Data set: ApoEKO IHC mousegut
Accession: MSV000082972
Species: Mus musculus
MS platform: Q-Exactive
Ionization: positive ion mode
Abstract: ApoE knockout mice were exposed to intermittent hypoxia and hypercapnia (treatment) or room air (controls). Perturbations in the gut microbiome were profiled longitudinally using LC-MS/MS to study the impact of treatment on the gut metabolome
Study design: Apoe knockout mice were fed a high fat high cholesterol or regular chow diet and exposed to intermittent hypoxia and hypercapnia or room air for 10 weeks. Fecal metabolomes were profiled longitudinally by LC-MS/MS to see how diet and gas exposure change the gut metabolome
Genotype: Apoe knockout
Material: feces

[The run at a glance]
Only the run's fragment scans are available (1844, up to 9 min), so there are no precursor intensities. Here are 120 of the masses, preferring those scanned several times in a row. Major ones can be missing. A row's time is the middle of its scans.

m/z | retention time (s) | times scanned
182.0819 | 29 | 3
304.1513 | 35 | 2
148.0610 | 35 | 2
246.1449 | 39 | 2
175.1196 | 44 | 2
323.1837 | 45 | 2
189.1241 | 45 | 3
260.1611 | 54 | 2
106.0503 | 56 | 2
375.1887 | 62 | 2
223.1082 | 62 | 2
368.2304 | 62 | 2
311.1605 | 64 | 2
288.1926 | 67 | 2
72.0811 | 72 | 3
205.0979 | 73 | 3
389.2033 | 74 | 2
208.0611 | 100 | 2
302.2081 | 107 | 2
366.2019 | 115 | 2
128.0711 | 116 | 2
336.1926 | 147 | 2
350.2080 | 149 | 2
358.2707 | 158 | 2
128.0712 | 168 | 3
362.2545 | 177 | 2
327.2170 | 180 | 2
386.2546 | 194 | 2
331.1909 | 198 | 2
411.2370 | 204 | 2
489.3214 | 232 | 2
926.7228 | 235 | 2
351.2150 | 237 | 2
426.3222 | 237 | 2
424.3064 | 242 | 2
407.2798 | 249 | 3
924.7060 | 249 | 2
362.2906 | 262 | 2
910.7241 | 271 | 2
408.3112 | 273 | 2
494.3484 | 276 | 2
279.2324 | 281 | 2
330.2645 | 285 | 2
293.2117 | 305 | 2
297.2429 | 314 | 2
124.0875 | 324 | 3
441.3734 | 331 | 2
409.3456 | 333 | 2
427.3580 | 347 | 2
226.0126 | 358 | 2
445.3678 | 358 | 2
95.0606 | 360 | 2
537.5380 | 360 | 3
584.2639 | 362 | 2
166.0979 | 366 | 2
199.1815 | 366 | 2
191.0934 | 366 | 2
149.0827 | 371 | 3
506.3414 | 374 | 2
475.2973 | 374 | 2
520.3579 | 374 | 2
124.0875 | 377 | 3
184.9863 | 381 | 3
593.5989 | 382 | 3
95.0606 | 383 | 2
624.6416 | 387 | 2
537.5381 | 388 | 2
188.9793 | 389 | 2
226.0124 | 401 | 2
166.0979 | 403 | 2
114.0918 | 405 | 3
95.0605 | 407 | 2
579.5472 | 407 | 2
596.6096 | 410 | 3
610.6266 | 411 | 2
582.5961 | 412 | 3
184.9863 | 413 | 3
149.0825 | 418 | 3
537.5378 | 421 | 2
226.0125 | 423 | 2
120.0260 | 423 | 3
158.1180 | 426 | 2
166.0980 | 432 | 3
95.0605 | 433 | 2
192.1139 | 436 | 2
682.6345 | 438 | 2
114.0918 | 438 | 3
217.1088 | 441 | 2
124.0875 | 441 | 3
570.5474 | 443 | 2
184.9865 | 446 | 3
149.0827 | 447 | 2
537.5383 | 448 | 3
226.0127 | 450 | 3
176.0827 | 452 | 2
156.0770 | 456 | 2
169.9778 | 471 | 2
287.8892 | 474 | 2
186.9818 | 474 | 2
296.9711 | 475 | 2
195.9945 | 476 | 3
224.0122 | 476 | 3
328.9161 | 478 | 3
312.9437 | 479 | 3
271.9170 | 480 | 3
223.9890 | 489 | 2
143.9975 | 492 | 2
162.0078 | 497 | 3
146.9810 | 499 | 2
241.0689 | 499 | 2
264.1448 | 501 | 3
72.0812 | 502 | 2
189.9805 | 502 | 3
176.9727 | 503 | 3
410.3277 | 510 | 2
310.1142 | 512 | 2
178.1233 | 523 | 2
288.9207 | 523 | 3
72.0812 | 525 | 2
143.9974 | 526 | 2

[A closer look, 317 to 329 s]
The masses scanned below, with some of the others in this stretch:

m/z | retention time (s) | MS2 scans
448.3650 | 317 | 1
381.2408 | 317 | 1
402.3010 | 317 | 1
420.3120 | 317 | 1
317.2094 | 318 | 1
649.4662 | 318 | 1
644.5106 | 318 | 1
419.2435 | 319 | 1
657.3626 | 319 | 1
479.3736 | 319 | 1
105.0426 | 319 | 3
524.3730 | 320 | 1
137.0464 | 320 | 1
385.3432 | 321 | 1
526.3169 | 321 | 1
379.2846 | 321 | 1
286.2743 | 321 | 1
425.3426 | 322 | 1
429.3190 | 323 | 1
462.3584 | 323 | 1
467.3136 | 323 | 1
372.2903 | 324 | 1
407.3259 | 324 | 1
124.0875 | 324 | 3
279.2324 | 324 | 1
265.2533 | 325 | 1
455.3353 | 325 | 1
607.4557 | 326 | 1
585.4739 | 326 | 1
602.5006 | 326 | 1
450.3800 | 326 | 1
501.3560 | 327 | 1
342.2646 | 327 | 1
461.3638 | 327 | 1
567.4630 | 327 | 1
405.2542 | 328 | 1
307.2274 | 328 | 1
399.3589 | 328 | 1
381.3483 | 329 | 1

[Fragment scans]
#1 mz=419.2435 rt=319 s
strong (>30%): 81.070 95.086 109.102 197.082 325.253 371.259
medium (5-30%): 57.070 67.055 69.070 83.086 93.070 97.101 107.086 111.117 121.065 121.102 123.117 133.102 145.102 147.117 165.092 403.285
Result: Likely formula C24H34O6 ([M+H]+, ion C24H35O6+).
Peak assignments:
- 197.082 C10H13O4+
- 165.092 C10H13O2+
- 147.117 C11H15+
- 145.102 C11H13+
- 133.102 C10H13+
- 123.117 C9H15+
- 121.102 C9H13+
- 121.065 C8H9O+
- 111.117 C8H15+
- 109.102 C8H13+
- 107.086 C8H11+
- 97.101 C7H13+
- 95.086 C7H11+
- 93.070 C7H9+
- 83.086 C6H11+
- 81.070 C6H9+
- 69.070 C5H9+
- 67.055 C5H7+
- 57.070 C4H9+

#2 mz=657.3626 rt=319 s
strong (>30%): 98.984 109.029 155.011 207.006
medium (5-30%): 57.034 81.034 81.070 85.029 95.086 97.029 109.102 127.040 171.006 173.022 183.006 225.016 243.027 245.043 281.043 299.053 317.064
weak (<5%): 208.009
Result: By mass alone: 127.040 C6H7O3+, 109.102 C8H13+, 109.029 C6H5O2+, 97.029 C5H5O2+, 95.086 C7H11+, 85.029 C4H5O2+, 81.070 C6H9+, 81.034 C5H5O+, 57.034 C3H5O+. Tentative formulas, best first: C30H58O13P+, score 0.31; C35H54NaO10+, score 0.10. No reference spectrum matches.

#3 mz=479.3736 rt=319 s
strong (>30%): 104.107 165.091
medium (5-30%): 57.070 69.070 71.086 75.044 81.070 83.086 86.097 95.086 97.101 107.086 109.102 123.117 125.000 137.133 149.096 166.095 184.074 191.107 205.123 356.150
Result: By mass alone: 149.096 C10H13O+, 137.133 C10H17+, 123.117 C9H15+, 109.102 C8H13+, 107.086 C8H11+, 104.107 C5H14NO+, 97.101 C7H13+, 95.086 C7H11+, 86.097 C5H12N+, 83.086 C6H11+, 81.070 C6H9+, 75.044 C3H7O2+, 71.086 C5H11+, 69.070 C5H9+, 57.070 C4H9+. Often a marker: 104.107 (choline); isomers are possible. Formula: undetermined. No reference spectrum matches.

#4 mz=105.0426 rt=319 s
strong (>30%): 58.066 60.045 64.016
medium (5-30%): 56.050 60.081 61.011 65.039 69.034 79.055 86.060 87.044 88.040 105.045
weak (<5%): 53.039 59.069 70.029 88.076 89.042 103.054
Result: Composition C4H6N2Na+; not identified further. This ion alone may not settle the call. Much of the strong signal is not assigned to this ion.

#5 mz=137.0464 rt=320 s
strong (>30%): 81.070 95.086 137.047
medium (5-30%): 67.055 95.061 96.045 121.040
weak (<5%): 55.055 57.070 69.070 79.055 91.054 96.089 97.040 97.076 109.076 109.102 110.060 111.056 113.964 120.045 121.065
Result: Ion formula probably C5H5N4O+. A better scan would help confirm this.

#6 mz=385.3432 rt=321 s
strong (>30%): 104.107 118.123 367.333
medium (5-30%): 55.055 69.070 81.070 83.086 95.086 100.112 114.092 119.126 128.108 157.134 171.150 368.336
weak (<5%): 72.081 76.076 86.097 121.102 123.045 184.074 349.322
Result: Likely formula C22H44N2O3 ([M+H]+, ion C22H45N2O3+).
Peak assignments:
- 367.333 C22H43N2O2+ (H2O lost)
- 171.150 C9H19N2O+
- 157.134 C8H17N2O+
- 128.108 C7H14NO+
- 121.102 C9H13+
- 118.123 C6H16NO+
- 114.092 C6H12NO+
- 104.107 C5H14NO+
- 100.112 C6H14N+
- 95.086 C7H11+
- 86.097 C5H12N+
- 83.086 C6H11+
- 81.070 C6H9+
- 72.081 C4H10N+
- 69.070 C5H9+
- 55.055 C4H7+

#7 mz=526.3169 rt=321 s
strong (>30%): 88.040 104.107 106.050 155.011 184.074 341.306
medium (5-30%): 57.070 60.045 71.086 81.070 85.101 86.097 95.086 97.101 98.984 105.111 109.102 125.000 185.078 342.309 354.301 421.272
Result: Tentatively the lipid LPS 18:0 (C24H48NO9P, [M+H]+).
Peak assignments:
- 421.272 C21H42O6P+
- 354.301 C21H40NO3+
- 341.306 C21H41O3+
- 184.074 C5H15NO4P+
- 155.011 C3H8O5P+
- 125.000 C2H6O4P+
- 109.102 C8H13+
- 106.050 C3H8NO3+
- 104.107 C5H14NO+
- 98.984 H4O4P+
- 97.101 C7H13+
- 95.086 C7H11+
- 88.040 C3H6NO2+
- 86.097 C5H12N+
- 85.101 C6H13+
- 81.070 C6H9+
- 71.086 C5H11+
- 60.045 C2H6NO+
- 57.070 C4H9+

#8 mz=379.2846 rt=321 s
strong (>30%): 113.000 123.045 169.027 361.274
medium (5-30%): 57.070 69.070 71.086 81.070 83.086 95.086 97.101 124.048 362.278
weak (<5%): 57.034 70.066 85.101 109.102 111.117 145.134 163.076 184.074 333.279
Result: Likely formula C23H38O4 ([M+H]+, ion C23H39O4+).
Peak assignments:
- 361.274 C23H37O3+ (H2O lost)
- 333.279 C22H37O2+ (CH2O2 lost)
- 123.045 C7H7O2+
- 111.117 C8H15+
- 109.102 C8H13+
- 97.101 C7H13+
- 95.086 C7H11+
- 85.101 C6H13+
- 83.086 C6H11+
- 81.070 C6H9+
- 71.086 C5H11+
- 69.070 C5H9+
- 57.070 C4H9+
- 57.034 C3H5O+

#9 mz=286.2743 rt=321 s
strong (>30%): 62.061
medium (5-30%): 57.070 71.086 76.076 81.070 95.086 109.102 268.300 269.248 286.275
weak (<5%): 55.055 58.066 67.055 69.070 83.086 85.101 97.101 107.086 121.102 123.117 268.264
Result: Level 3: NAE 15:0 | C17H35NO2 | [M+H]+.
Peak assignments:
- 286.275 C17H36NO2+ precursor
- 269.248 C17H33O2+ (NH3 lost)
- 268.264 C17H34NO+ (H2O lost)
- 123.117 C9H15+
- 109.102 C8H13+
- 95.086 C7H11+
- 81.070 C6H9+
- 76.076 C3H10NO+
- 71.086 C5H11+
- 69.070 C5H9+
- 62.061 C2H8NO+
- 58.066 C3H8N+
- 57.070 C4H9+

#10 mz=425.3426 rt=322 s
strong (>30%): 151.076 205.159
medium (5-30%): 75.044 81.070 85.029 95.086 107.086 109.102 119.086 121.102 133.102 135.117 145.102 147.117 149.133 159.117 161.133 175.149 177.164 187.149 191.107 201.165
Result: Composition C29H45O2+; not identified further.
Peak assignments:
- 205.159 C14H21O+
- 201.165 C15H21+
- 191.107 C12H15O2+
- 187.149 C14H19+
- 177.164 C13H21+
- 175.149 C13H19+
- 161.133 C12H17+
- 159.117 C12H15+
- 151.076 C9H11O2+
- 149.133 C11H17+
- 147.117 C11H15+
- 145.102 C11H13+
- 135.117 C10H15+
- 133.102 C10H13+
- 121.102 C9H13+
- 119.086 C9H11+
- 109.102 C8H13+
- 107.086 C8H11+
- 95.086 C7H11+
- 85.029 C4H5O2+
- 81.070 C6H9+
- 75.044 C3H7O2+

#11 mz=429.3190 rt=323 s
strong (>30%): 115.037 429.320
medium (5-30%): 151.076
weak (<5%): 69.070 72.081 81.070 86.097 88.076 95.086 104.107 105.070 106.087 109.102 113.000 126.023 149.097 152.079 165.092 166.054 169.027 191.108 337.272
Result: Likely formula C22H46O6 ([M+Na]+, ion C22H46NaO6+). A better scan would help confirm this.
Peak assignments:
- 429.320 C22H46NaO6+ precursor
- 337.272 C19H38NaO3+ (C3H8O3 lost)
- 151.076 C9H11O2+
- 149.097 C10H13O+
- 115.037 C3H8NaO3+
- 109.102 C8H13+
- 95.086 C7H11+
- 81.070 C6H9+

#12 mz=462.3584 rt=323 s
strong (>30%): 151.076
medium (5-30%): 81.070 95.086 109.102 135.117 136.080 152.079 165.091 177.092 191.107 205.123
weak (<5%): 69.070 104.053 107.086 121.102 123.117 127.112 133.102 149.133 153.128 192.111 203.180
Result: Likely formula C28H44O4 ([M+NH4]+, ion C28H48NO4+). Likely class: Prenol lipids.
Peak assignments:
- 205.123 C13H17O2+
- 203.180 C15H23+
- 191.107 C12H15O2+
- 177.092 C11H13O2+
- 165.091 C10H13O2+
- 153.128 C10H17O+
- 151.076 C9H11O2+
- 135.117 C10H15+
- 127.112 C8H15O+
- 123.117 C9H15+
- 109.102 C8H13+
- 107.086 C8H11+
- 95.086 C7H11+
- 81.070 C6H9+

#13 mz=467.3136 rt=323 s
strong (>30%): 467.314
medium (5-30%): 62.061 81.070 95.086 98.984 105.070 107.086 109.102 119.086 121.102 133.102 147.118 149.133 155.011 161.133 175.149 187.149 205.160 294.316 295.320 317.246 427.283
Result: Comes out with scan 12, and together they fit one molecule, C28H44O4, as [M+NH4]+ there and [M+Na]+ here. The ion is then C28H44NaO4+.
Peak assignments:
- 467.314 C28H44NaO4+ precursor
- 427.283 C25H40NaO4+ (C3H4 lost)
- 317.246 C19H34NaO2+
- 205.160 C14H21O+
- 187.149 C14H19+
- 175.149 C13H19+
- 161.133 C12H17+
- 149.133 C11H17+
- 147.118 C11H15+
- 133.102 C10H13+
- 121.102 C9H13+
- 119.086 C9H11+
- 109.102 C8H13+
- 107.086 C8H11+
- 105.070 C8H9+
- 95.086 C7H11+
- 81.070 C6H9+

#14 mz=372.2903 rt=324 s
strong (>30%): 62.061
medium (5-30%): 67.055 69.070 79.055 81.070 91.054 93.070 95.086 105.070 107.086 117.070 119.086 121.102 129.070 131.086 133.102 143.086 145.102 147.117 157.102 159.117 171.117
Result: Level 3: NAE 22:6 | C24H37NO2 | [M+H]+.
Peak assignments:
- 171.117 C13H15+
- 159.117 C12H15+
- 157.102 C12H13+
- 147.117 C11H15+
- 145.102 C11H13+
- 143.086 C11H11+
- 133.102 C10H13+
- 131.086 C10H11+
- 129.070 C10H9+
- 121.102 C9H13+
- 119.086 C9H11+
- 117.070 C9H9+
- 107.086 C8H11+
- 105.070 C8H9+
- 95.086 C7H11+
- 93.070 C7H9+
- 91.054 C7H7+
- 81.070 C6H9+
- 79.055 C6H7+
- 69.070 C5H9+
- 67.055 C5H7+
- 62.061 C2H8NO+

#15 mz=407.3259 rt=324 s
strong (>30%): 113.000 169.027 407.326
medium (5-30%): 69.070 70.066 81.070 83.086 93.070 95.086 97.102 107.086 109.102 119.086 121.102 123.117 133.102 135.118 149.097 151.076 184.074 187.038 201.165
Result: Elutes with scan 6, and together they fit one molecule, C22H44N2O3, as [M+H]+ there and [M+Na]+ here. That would make the ion C22H44N2NaO3+.
Peak assignments:
- 407.326 C22H44N2NaO3+ precursor
- 201.165 C15H21+
- 151.076 C9H11O2+
- 149.097 C10H13O+
- 135.118 C10H15+
- 133.102 C10H13+
- 123.117 C9H15+
- 121.102 C9H13+
- 119.086 C9H11+
- 109.102 C8H13+
- 107.086 C8H11+
- 97.102 C7H13+
- 95.086 C7H11+
- 93.070 C7H9+
- 83.086 C6H11+
- 81.070 C6H9+
- 70.066 C4H8N+
- 69.070 C5H9+

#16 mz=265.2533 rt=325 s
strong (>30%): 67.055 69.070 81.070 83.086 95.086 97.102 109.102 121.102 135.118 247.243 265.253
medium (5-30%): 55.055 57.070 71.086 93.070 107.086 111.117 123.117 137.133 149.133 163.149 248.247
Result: Composition C18H33O+; not identified further. Likely class: Fatty Acyls.
Peak assignments:
- 265.253 C18H33O+ precursor
- 247.243 C18H31+ (H2O lost)
- 163.149 C12H19+
- 149.133 C11H17+
- 137.133 C10H17+
- 135.118 C10H15+
- 123.117 C9H15+
- 121.102 C9H13+
- 111.117 C8H15+
- 109.102 C8H13+
- 107.086 C8H11+
- 97.102 C7H13+
- 95.086 C7H11+
- 93.070 C7H9+
- 83.086 C6H11+
- 81.070 C6H9+
- 71.086 C5H11+
- 69.070 C5H9+
- 67.055 C5H7+
- 57.070 C4H9+
- 55.055 C4H7+

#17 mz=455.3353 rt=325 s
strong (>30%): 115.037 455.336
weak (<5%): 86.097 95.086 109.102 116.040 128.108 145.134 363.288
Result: Likely formula C24H48O6 ([M+Na]+, ion C24H48NaO6+).
Peak assignments:
- 455.336 C24H48NaO6+ precursor
- 363.288 C21H40NaO3+ (C3H8O3 lost)
- 115.037 C3H8NaO3+

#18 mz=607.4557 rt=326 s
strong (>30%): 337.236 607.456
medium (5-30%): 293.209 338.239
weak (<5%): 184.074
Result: Ion formula probably C34H64NaO7+.
Peak assignments:
- 607.456 C34H64NaO7+ precursor
- 337.236 C18H34NaO4+
- 293.209 C16H30NaO3+

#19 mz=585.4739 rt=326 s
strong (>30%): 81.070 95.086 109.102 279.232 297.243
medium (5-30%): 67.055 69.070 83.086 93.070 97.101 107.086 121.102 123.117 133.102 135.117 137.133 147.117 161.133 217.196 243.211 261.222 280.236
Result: Ion formula probably C34H65O7+.
Peak assignments:
- 297.243 C18H33O3+
- 279.232 C18H31O2+
- 261.222 C18H29O+
- 243.211 C18H27+
- 217.196 C16H25+
- 161.133 C12H17+
- 147.117 C11H15+
- 137.133 C10H17+
- 135.117 C10H15+
- 133.102 C10H13+
- 123.117 C9H15+
- 121.102 C9H13+
- 109.102 C8H13+
- 107.086 C8H11+
- 97.101 C7H13+
- 95.086 C7H11+
- 93.070 C7H9+
- 83.086 C6H11+
- 81.070 C6H9+
- 69.070 C5H9+
- 67.055 C5H7+

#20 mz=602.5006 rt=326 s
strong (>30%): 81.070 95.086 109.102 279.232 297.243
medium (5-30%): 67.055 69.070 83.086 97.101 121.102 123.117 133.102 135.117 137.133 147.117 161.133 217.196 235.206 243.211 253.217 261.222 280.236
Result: Composition C34H68NO7+; not identified further.
Peak assignments:
- 297.243 C18H33O3+
- 279.232 C18H31O2+
- 261.222 C18H29O+
- 253.217 C16H29O2+
- 243.211 C18H27+
- 235.206 C16H27O+
- 217.196 C16H25+
- 161.133 C12H17+
- 147.117 C11H15+
- 137.133 C10H17+
- 135.117 C10H15+
- 133.102 C10H13+
- 123.117 C9H15+
- 121.102 C9H13+
- 109.102 C8H13+
- 97.101 C7H13+
- 95.086 C7H11+
- 83.086 C6H11+
- 81.070 C6H9+
- 69.070 C5H9+
- 67.055 C5H7+

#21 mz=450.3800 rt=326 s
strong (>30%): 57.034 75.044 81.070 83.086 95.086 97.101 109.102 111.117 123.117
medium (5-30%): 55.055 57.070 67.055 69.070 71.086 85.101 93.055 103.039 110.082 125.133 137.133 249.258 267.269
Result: Comes out with scan 17, and the two masses fit one molecule, C24H48O6, as [M+Na]+ there and [M+NH4]+ here. The ion is then C24H52NO6+.
Peak assignments:
- 137.133 C10H17+
- 125.133 C9H17+
- 123.117 C9H15+
- 111.117 C8H15+
- 109.102 C8H13+
- 103.039 C4H7O3+
- 97.101 C7H13+
- 95.086 C7H11+
- 93.055 C3H9O3+
- 85.101 C6H13+
- 83.086 C6H11+
- 81.070 C6H9+
- 75.044 C3H7O2+
- 71.086 C5H11+
- 69.070 C5H9+
- 67.055 C5H7+
- 57.070 C4H9+
- 57.034 C3H5O+
- 55.055 C4H7+

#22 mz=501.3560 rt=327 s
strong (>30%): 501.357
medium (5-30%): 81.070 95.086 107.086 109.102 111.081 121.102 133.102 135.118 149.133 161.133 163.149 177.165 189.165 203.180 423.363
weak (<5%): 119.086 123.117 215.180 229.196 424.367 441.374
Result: By mass alone: 163.149 C12H19+, 161.133 C12H17+, 149.133 C11H17+, 135.118 C10H15+, 133.102 C10H13+, 123.117 C9H15+, 121.102 C9H13+, 119.086 C9H11+, 111.081 C7H11O+, 109.102 C8H13+, 107.086 C8H11+, 95.086 C7H11+, 81.070 C6H9+. Formula: undetermined. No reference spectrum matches.

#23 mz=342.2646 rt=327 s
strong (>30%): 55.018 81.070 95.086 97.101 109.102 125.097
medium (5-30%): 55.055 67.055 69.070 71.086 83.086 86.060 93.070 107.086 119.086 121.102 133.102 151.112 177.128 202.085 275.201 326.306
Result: Composition C19H36NO4+; not identified further.
Peak assignments:
- 275.201 C18H27O2+
- 177.128 C12H17O+
- 151.112 C10H15O+
- 133.102 C10H13+
- 125.097 C8H13O+
- 121.102 C9H13+
- 119.086 C9H11+
- 109.102 C8H13+
- 107.086 C8H11+
- 97.101 C7H13+
- 95.086 C7H11+
- 93.070 C7H9+
- 83.086 C6H11+
- 81.070 C6H9+
- 71.086 C5H11+
- 69.070 C5H9+
- 67.055 C5H7+
- 55.055 C4H7+
- 55.018 C3H3O+

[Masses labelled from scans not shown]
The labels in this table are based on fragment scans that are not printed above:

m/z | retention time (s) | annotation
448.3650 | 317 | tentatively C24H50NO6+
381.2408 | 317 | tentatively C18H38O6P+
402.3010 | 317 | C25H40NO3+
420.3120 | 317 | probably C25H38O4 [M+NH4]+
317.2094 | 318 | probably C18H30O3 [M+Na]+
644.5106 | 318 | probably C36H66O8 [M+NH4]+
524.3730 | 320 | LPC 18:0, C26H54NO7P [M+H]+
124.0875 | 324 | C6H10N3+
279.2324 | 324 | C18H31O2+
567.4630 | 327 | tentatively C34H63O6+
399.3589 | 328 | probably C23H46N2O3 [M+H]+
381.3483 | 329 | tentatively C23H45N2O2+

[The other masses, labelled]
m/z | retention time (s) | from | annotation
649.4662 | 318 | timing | probably [M+Na]+ of the molecule that gives 644.5106 (C36H66O8)
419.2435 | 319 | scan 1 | probably C24H34O6 [M+H]+
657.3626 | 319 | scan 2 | unknown
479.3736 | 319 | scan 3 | unknown
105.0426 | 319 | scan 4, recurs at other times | probably C4H6N2Na+ (the spectrum may be mixed) (perhaps background, or a peak's tail)
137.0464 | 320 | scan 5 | tentatively C5H5N4O+
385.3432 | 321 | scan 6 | probably C22H44N2O3 [M+H]+
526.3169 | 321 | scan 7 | tentatively LPS 18:0, C24H48NO9P [M+H]+
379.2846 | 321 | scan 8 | probably C23H38O4 [M+H]+
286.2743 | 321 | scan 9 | NAE 15:0, C17H35NO2 [M+H]+
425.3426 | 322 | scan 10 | C29H45O2+
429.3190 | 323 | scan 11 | probably C22H46O6 [M+Na]+
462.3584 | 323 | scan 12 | probably C28H44O4 [M+NH4]+
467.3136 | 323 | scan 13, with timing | probably [M+Na]+ of the molecule that gives 462.3584 (C28H44O4)
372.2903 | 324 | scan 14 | NAE 22:6, C24H37NO2 [M+H]+
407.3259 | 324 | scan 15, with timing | probably [M+Na]+ of the molecule that gives 385.3432 (C22H44N2O3)
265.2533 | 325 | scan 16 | C18H33O+
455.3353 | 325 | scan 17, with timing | probably [M+Na]+ of the molecule that gives 450.3800 (C24H48O6)
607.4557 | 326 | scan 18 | tentatively C34H64NaO7+
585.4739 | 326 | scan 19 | tentatively C34H65O7+
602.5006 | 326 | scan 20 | C34H68NO7+
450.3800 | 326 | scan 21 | probably C24H48O6 [M+NH4]+
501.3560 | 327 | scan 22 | unknown
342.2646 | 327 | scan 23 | C19H36NO4+
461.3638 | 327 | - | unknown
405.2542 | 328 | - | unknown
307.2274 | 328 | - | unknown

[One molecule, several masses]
- At 318 s, 2 masses probably come from one molecule, C36H66O8: 644.5106 [M+NH4]+ and 649.4662 [M+Na]+.
- At 321 s, 2 masses probably come from one molecule, C22H44N2O3: 385.3432 [M+H]+ and 407.3259 [M+Na]+.
- At 323 s, 2 masses probably come from one molecule, C28H44O4: 462.3584 [M+NH4]+ and 467.3136 [M+Na]+.
- At 326 s, 2 masses probably come from one molecule, C24H48O6: 450.3800 [M+NH4]+ and 455.3353 [M+Na]+.